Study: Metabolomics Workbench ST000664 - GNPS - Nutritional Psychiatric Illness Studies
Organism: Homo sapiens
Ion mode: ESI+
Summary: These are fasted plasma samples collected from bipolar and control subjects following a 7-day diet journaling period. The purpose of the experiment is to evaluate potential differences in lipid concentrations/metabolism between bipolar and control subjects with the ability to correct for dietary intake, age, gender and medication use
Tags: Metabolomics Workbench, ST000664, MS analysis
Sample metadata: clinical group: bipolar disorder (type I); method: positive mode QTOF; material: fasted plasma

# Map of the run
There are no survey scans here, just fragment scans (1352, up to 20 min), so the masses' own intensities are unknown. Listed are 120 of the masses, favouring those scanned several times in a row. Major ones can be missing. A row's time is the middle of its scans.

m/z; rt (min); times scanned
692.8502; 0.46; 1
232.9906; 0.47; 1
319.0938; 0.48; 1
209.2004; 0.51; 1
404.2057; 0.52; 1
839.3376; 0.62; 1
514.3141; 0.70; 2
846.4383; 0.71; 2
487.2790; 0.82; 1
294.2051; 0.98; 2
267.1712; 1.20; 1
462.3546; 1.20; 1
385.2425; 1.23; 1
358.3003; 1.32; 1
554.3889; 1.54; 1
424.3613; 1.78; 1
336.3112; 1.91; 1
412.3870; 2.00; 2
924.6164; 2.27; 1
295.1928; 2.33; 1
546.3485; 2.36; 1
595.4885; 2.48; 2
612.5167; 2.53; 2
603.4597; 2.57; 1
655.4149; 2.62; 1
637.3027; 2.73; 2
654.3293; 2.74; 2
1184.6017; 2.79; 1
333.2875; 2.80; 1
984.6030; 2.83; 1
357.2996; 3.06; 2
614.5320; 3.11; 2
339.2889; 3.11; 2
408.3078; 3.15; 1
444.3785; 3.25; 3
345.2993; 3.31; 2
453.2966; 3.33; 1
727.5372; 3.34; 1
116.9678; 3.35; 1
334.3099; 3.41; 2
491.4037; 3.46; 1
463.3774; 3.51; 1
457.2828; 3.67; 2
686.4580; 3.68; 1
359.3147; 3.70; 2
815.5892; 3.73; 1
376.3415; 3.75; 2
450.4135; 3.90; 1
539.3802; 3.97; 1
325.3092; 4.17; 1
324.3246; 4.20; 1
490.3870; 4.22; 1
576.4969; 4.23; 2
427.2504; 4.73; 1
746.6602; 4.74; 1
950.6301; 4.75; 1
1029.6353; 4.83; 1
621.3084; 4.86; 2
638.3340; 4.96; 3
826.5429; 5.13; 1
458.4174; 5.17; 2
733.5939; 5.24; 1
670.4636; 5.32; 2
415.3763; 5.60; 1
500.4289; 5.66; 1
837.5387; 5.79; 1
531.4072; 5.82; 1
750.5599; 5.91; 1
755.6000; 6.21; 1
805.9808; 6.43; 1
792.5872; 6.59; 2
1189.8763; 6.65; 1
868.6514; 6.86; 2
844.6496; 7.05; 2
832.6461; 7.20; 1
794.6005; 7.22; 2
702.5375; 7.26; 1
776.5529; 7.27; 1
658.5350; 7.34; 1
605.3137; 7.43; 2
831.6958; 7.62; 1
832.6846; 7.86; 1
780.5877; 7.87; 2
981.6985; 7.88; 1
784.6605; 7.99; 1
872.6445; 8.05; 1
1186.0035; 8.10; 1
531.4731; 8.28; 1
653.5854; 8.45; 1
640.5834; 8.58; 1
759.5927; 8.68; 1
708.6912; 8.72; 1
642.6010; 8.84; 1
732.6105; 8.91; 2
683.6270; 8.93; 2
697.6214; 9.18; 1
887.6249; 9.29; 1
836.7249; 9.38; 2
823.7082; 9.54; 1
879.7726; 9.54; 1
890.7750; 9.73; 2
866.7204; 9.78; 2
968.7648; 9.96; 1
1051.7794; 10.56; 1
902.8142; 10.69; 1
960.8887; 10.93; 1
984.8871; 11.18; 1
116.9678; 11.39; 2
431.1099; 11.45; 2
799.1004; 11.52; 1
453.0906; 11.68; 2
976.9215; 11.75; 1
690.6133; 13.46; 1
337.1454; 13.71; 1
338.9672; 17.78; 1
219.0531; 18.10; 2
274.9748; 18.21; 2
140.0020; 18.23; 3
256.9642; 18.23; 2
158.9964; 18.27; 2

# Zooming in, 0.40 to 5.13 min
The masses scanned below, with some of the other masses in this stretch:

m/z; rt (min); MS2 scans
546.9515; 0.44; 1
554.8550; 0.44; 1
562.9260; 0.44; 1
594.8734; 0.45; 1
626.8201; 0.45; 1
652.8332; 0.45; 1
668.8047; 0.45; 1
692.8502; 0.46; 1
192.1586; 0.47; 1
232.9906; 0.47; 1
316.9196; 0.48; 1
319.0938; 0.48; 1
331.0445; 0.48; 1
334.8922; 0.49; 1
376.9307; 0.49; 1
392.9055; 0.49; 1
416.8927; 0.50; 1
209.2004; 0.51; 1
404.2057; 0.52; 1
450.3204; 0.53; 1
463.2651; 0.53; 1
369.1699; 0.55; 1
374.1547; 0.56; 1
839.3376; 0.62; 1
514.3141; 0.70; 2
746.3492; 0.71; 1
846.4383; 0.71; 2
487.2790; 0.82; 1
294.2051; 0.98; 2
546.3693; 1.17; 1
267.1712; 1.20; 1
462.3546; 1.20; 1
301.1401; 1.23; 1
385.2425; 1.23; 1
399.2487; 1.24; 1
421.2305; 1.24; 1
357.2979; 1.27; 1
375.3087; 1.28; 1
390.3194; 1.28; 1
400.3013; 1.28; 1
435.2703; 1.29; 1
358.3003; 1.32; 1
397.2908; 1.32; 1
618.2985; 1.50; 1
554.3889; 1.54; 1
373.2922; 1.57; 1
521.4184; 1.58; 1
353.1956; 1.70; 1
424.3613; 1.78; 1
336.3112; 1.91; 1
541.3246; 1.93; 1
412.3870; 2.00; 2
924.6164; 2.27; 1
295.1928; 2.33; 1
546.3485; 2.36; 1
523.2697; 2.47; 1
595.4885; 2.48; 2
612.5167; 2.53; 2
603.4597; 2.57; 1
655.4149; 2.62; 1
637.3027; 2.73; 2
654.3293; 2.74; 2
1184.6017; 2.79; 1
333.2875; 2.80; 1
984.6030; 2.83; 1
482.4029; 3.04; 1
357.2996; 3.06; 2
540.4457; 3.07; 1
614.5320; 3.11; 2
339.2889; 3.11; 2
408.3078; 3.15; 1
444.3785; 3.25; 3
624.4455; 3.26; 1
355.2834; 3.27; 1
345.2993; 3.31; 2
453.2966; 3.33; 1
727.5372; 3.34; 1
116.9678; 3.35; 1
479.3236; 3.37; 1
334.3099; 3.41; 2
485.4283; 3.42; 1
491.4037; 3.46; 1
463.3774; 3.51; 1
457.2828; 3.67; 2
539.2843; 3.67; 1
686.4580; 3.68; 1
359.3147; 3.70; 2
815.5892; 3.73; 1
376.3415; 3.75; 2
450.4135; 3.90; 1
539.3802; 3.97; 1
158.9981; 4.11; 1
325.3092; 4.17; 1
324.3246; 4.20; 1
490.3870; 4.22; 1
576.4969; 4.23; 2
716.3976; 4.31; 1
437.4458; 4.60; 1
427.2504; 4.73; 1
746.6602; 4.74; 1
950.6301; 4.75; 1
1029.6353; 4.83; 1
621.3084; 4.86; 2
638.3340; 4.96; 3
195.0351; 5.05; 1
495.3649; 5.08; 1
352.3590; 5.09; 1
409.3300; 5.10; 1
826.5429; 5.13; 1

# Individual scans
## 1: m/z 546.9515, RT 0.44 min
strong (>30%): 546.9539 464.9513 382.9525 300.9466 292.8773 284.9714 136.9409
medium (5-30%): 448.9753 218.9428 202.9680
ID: Likely inorganic or metal-containing ion.

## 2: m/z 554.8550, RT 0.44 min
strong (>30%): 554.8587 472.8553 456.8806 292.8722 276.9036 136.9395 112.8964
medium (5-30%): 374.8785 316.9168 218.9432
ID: Likely inorganic or metal-containing ion.

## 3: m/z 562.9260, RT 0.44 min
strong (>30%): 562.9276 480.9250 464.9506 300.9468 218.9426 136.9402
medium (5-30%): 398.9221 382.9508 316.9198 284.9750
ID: Likely inorganic or metal-containing ion.

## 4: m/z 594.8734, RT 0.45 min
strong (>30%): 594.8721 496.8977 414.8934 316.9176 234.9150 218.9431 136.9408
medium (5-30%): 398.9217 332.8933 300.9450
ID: Likely inorganic or metal-containing ion.

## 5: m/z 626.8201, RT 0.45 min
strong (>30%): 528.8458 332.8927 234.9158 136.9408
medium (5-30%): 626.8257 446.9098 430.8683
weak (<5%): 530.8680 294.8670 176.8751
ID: Likely inorganic or metal-containing ion.

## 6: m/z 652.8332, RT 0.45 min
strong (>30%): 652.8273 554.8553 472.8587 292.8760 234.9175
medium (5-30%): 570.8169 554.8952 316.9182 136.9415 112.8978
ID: Likely inorganic or metal-containing ion.

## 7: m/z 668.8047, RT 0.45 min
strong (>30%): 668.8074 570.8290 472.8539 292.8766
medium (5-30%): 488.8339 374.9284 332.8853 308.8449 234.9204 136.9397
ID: Likely inorganic or metal-containing ion.

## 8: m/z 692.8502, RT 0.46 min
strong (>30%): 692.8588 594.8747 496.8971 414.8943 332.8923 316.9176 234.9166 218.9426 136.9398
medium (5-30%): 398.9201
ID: Likely inorganic or metal-containing ion.

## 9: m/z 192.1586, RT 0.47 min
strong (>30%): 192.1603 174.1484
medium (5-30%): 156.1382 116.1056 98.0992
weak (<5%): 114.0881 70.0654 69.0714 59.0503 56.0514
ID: Tentative composition C9H22NO3+. This spectrum alone may not be enough to confirm it.
Assigned peaks: 70.0654 = C4H8N+ | 156.1382 = C9H18NO+ (loss of 2 H2O) | 174.1484 = C9H20NO2+ (loss of H2O) | 192.1603 = C9H22NO3+ precursor
Ranked candidates for C9H21NO3 [M+H]+: 0.55 Triisopropanolamine, CC(O)CN(CC(C)O)CC(C)O | 0.45 something else

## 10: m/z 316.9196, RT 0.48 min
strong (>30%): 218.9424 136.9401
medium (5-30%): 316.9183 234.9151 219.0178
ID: Reads as salt cluster ion (C4H9O8PNaK2+).

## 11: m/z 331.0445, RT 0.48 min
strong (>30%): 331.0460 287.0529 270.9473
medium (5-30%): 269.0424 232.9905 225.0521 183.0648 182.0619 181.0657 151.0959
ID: Tentative composition C16H11O8+. A better scan would help confirm this.

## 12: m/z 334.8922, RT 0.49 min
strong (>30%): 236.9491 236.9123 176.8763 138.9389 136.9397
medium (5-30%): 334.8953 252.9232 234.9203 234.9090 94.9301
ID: Likely inorganic or metal-containing ion.

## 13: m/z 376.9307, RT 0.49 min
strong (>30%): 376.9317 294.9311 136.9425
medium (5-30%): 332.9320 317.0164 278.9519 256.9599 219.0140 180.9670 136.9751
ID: Likely inorganic or metal-containing ion.

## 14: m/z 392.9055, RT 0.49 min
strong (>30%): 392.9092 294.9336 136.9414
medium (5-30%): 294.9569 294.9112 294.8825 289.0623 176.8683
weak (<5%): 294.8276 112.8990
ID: Likely inorganic or metal-containing ion.

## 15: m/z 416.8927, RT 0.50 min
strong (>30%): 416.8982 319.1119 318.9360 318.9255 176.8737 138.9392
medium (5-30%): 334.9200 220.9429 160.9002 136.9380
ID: Likely inorganic or metal-containing ion.

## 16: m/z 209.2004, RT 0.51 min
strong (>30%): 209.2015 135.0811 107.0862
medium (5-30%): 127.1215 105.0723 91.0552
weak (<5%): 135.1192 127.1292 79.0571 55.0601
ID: Tentative composition C13H25N2+.

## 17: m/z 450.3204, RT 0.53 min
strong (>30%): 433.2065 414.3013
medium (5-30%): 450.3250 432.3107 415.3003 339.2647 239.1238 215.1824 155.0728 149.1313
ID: Likely glycodeoxycholic acid, CC(CCC(=O)NCC(=O)O)C1CCC2C3CCC4CC(O)CCC4(C)C3CC(O)C12C or a close isomer (C26H43NO5, [M+H]+). A better scan would help confirm this.
Assigned peaks: 155.0728 = C11H9N+• | 414.3013 = C26H40NO3+ (loss of 2 H2O) | 432.3107 = C26H42NO4+ (loss of H2O) | 450.3250 = C26H44NO5+ precursor
Ranked candidates for C26H43NO5 [M+H]+: 0.35 glycodeoxycholic acid, CC(CCC(=O)NCC(=O)O)C1CCC2C3CCC4CC(O)CCC4(C)C3CC(O)C12C | 0.03 CC(CCC(=O)O)C1CCC2C3CCC4CC(OC(=O)CN)CCC4(C)C3CC(O)C12C | 0.62 something else

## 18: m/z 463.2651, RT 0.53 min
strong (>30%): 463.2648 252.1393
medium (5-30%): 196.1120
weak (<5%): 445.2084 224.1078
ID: Tentative composition C21H44KO8+. Another ion of the same compound would help confirm this.

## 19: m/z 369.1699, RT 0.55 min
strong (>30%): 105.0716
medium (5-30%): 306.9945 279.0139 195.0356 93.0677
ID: Tentative composition C22H25O5+. Another ion of the same compound would help confirm this.

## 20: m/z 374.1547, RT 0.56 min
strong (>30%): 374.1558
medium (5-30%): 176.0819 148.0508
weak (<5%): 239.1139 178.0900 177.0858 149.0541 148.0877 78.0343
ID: Tentatively Trazodone, O=c1n(CCCN2CCN(c3cccc(Cl)c3)CC2)nc2ccccn12 (C19H22ClN5O, [M+H]+). The selected precursor is its M+2 isotope peak.

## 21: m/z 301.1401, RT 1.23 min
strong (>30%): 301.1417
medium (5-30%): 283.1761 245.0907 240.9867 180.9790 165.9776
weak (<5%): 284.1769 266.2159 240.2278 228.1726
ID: Tentative composition C16H22NaO4+.

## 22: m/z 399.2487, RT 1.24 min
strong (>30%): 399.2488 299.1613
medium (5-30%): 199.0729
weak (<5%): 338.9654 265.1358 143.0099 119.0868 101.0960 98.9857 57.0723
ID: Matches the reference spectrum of Tri(butoxyethyl)phosphate. Formula C18H39O7P, ion [M+H]+, structure CCCCOCCOP(=O)(OCCOCCCC)OCCOCCCC. The isomer CCCCOC(C)OP(=O)(OC(C)OCCCC)OC(C)OCCCC fits about as well.
Assigned peaks: 101.0960 = C6H13O+ | 143.0099 = C2H8O5P+ | 199.0729 = C6H16O5P+ | 299.1613 = C12H28O6P+ | 399.2488 = C18H40O7P+ precursor

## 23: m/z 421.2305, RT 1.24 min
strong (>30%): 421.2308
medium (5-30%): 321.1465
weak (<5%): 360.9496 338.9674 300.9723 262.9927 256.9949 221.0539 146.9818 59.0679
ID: Elutes with scan 22, and together they fit one molecule, C18H39O7P, as [M+H]+ there and [M+Na]+ here. The ion is then C18H39NaO7P+.

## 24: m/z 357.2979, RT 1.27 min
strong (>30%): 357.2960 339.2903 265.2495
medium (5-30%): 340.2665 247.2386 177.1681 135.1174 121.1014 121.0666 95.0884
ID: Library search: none. Formula: undetermined. Mass differences fit H2O to 339.2903. Small ions: 135.1174 C10H15+, 121.1014 C9H13+.

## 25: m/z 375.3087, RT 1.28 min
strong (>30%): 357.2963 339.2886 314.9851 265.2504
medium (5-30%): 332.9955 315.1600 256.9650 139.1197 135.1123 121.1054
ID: Tentative composition C21H43O5+. Another ion of the same compound would help confirm this.

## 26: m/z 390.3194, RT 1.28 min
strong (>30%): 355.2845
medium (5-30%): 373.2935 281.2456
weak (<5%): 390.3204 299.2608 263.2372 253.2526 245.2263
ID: Ion C21H44NO5+, likely [M+NH4]+ of C21H40O5; structure open. Class: Glycerolipids.
Assigned peaks: 355.2845 = C21H39O4+ (loss of H2O + NH3) | 373.2935 = C21H41O5+ (loss of NH3) | 390.3204 = C21H44NO5+ precursor

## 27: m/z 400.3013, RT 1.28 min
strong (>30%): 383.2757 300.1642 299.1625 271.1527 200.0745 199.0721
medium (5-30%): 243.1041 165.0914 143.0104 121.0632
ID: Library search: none. Formula: undetermined. Mass differences fit NH3 to 383.2757.

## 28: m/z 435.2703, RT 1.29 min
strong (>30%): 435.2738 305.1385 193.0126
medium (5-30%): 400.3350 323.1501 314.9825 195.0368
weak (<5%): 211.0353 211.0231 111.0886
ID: Ion C25H39O6+, likely [M+H]+ of C25H38O6; structure open.
Assigned peaks: 193.0126 = C9H5O5+ | 211.0231 = C9H7O6+ | 305.1385 = C17H21O5+ | 323.1501 = C17H23O6+ | 435.2738 = C25H39O6+ precursor
Ranked candidates for C25H38O6 [M+H]+: 0.10 2,5-bis(octoxycarbonyl)benzoic acid, CCCCCCCCOC(=O)c1ccc(C(=O)OCCCCCCCC)c(C(=O)O)c1 | 0.09 2,5-bis(2-ethylhexoxycarbonyl)benzoic acid, CCCCC(CC)COC(=O)c1ccc(C(=O)OCC(CC)CCCC)c(C(=O)O)c1 | 0.06 2,4-Di-(2-ethylhexyl) trimellitate, CCCCC(CC)COC(=O)c1ccc(C(=O)O)c(C(=O)OCC(CC)CCCC)c1 | 0.03 3,4-bis(2-ethylhexoxycarbonyl)benzoic acid, CCCCC(CC)COC(=O)c1ccc(C(=O)O)cc1C(=O)OCC(CC)CCCC | 0.72 something else

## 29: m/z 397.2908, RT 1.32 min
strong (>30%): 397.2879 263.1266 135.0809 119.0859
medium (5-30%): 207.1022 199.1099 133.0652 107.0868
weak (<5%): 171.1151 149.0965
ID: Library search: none. Formula: undetermined. Small ions: 119.0859 C9H11+.

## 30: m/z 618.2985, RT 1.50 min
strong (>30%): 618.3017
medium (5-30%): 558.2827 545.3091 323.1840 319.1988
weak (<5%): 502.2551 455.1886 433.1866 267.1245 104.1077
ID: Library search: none. Formula: undetermined. Mass differences fit C2H4O2 to 558.2827. Small ions: 104.1077 C5H14NO+.

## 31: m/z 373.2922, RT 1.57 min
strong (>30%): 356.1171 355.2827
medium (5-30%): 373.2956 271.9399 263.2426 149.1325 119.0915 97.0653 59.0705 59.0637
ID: Tentative composition C21H41O5+. A better scan would help confirm this.

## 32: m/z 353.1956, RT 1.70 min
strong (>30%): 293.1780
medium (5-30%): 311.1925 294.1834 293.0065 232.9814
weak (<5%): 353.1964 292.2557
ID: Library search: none. Formula candidates: C20H25N4O2+, score 0.12. Mass differences fit C2H4O2 to 293.1780.

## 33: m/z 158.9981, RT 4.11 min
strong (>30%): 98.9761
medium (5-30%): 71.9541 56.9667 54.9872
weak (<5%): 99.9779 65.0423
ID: Likely inorganic or metal-containing ion.

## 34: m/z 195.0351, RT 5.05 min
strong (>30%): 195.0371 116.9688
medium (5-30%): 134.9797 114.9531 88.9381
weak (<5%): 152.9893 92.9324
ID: Likely inorganic or metal-containing ion.

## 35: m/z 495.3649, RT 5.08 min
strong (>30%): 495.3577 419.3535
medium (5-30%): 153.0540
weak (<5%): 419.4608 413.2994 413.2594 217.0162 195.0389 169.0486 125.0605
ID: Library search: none. Formula candidates: C29H51O6+, score 0.63. Top candidate: [M+H]+ of C29H50O6. If C29H51O6+: peaks explained: 419.3535 C27H47O3+, 153.0540 C8H9O3+, 125.0605 C7H9O2+.

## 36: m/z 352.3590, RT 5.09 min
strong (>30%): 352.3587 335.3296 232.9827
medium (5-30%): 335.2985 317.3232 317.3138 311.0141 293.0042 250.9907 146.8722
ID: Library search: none. Formula: undetermined. Mass differences fit H2O + NH3 to 317.3232.

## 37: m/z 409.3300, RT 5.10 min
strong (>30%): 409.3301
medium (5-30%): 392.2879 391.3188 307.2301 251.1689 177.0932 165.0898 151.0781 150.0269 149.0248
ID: Tentative composition C25H45O4+. A better scan would help confirm this.

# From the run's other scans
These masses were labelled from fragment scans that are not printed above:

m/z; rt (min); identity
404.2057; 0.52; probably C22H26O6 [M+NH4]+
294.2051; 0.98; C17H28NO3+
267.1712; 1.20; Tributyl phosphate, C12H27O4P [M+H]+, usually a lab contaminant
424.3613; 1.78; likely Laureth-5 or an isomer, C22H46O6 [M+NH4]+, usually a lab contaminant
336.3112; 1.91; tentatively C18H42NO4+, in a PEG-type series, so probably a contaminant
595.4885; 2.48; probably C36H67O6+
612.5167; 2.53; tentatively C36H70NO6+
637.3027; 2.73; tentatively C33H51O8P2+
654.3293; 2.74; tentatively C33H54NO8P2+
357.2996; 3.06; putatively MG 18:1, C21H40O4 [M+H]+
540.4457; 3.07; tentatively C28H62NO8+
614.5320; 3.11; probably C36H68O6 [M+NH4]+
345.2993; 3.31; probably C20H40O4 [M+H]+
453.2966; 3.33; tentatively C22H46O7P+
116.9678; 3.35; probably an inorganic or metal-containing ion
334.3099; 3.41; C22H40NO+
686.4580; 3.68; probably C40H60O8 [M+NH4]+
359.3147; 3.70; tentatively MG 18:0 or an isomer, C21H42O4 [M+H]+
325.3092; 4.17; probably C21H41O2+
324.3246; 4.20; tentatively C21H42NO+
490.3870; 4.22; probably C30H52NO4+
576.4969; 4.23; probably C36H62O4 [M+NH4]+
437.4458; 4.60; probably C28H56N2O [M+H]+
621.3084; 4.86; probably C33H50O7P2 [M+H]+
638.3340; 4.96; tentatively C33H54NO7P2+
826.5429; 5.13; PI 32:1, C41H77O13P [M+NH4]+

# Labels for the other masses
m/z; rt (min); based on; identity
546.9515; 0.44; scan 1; probably an inorganic or metal-containing ion
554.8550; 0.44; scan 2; probably an inorganic or metal-containing ion
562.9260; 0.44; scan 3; probably an inorganic or metal-containing ion
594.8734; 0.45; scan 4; probably an inorganic or metal-containing ion
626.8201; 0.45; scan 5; probably an inorganic or metal-containing ion
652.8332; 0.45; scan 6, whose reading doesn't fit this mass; unknown
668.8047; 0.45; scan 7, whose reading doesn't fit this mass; unknown
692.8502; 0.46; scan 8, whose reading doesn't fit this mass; unknown
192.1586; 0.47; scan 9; tentatively C9H22NO3+
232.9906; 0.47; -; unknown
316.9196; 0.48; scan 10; probably a salt cluster ion
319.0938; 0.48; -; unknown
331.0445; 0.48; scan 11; tentatively C16H11O8+
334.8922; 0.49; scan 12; probably an inorganic or metal-containing ion
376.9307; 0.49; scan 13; probably an inorganic or metal-containing ion
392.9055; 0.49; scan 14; probably an inorganic or metal-containing ion
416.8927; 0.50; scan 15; probably an inorganic or metal-containing ion
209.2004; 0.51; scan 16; tentatively C13H25N2+
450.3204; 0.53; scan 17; likely glycodeoxycholic acid or an isomer, C26H43NO5 [M+H]+
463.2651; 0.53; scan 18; tentatively C21H44KO8+
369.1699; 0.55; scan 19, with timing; probably [M+H-H2O]+ of the molecule that gives 404.2057 (C22H26O6)
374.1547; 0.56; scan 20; perhaps an isotope peak of C19H23ClN5O+
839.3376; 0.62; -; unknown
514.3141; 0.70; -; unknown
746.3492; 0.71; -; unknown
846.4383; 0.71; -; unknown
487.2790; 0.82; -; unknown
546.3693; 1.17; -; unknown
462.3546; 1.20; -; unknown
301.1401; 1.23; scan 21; tentatively C16H22NaO4+
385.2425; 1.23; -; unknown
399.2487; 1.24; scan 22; putatively Tri(butoxyethyl)phosphate or an isomer, C18H39O7P [M+H]+, usually a lab contaminant
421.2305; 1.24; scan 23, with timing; probably [M+Na]+ of the molecule that gives 399.2487 (putatively Tri(butoxyethyl)phosphate or an isomer), usually a lab contaminant
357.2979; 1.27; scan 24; unknown
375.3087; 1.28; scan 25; tentatively C21H43O5+
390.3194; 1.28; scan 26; probably C21H40O5 [M+NH4]+
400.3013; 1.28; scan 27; unknown
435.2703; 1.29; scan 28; probably C25H38O6 [M+H]+
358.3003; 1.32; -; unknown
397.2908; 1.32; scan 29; unknown
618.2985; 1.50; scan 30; unknown
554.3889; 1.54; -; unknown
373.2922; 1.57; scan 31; tentatively C21H41O5+
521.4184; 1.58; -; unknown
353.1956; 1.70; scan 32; unknown
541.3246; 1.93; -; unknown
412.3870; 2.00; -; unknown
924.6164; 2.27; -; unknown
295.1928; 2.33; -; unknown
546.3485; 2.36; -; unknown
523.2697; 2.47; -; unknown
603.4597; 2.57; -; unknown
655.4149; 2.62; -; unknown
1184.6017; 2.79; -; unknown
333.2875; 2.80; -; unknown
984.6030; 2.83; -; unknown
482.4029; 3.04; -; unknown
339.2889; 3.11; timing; probably [M+H-H2O]+ of the molecule that gives 357.2996 (putatively MG 18:1)
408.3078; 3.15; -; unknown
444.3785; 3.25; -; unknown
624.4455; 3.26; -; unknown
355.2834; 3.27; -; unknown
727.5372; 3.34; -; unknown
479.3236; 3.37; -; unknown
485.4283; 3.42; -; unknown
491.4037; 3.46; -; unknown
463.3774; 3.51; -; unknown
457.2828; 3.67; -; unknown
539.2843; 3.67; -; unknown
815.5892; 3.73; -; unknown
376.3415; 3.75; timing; probably [M+NH4]+ of the molecule that gives 359.3147 (tentatively MG 18:0 or an isomer)
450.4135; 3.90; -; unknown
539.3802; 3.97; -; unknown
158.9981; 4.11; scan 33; probably an inorganic or metal-containing ion
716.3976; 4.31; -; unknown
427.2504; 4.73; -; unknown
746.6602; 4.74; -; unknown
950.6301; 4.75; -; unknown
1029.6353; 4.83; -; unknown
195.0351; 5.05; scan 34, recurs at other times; probably an inorganic or metal-containing ion (perhaps background, or a peak's tail)
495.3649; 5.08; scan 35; unknown
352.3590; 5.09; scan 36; unknown
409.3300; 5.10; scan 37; tentatively C25H45O4+

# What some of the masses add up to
- At 0.52 min, 2 masses probably come from one molecule, C22H26O6: 404.2057 [M+NH4]+ and 369.1699 [M+H-H2O]+.
- At 1.24 min, 2 masses probably come from one molecule, putatively Tri(butoxyethyl)phosphate or an isomer (C18H39O7P), usually a lab contaminant: 399.2487 [M+H]+ and 421.2305 [M+Na]+.
- At 3.06 min, 2 masses probably come from one molecule, putatively MG 18:1 (C21H40O4): 357.2996 [M+H]+ and 339.2889 [M+H-H2O]+.
- At 3.70 min, 2 masses probably come from one molecule, tentatively MG 18:0 or an isomer (C21H42O4): 359.3147 [M+H]+ and 376.3415 [M+NH4]+.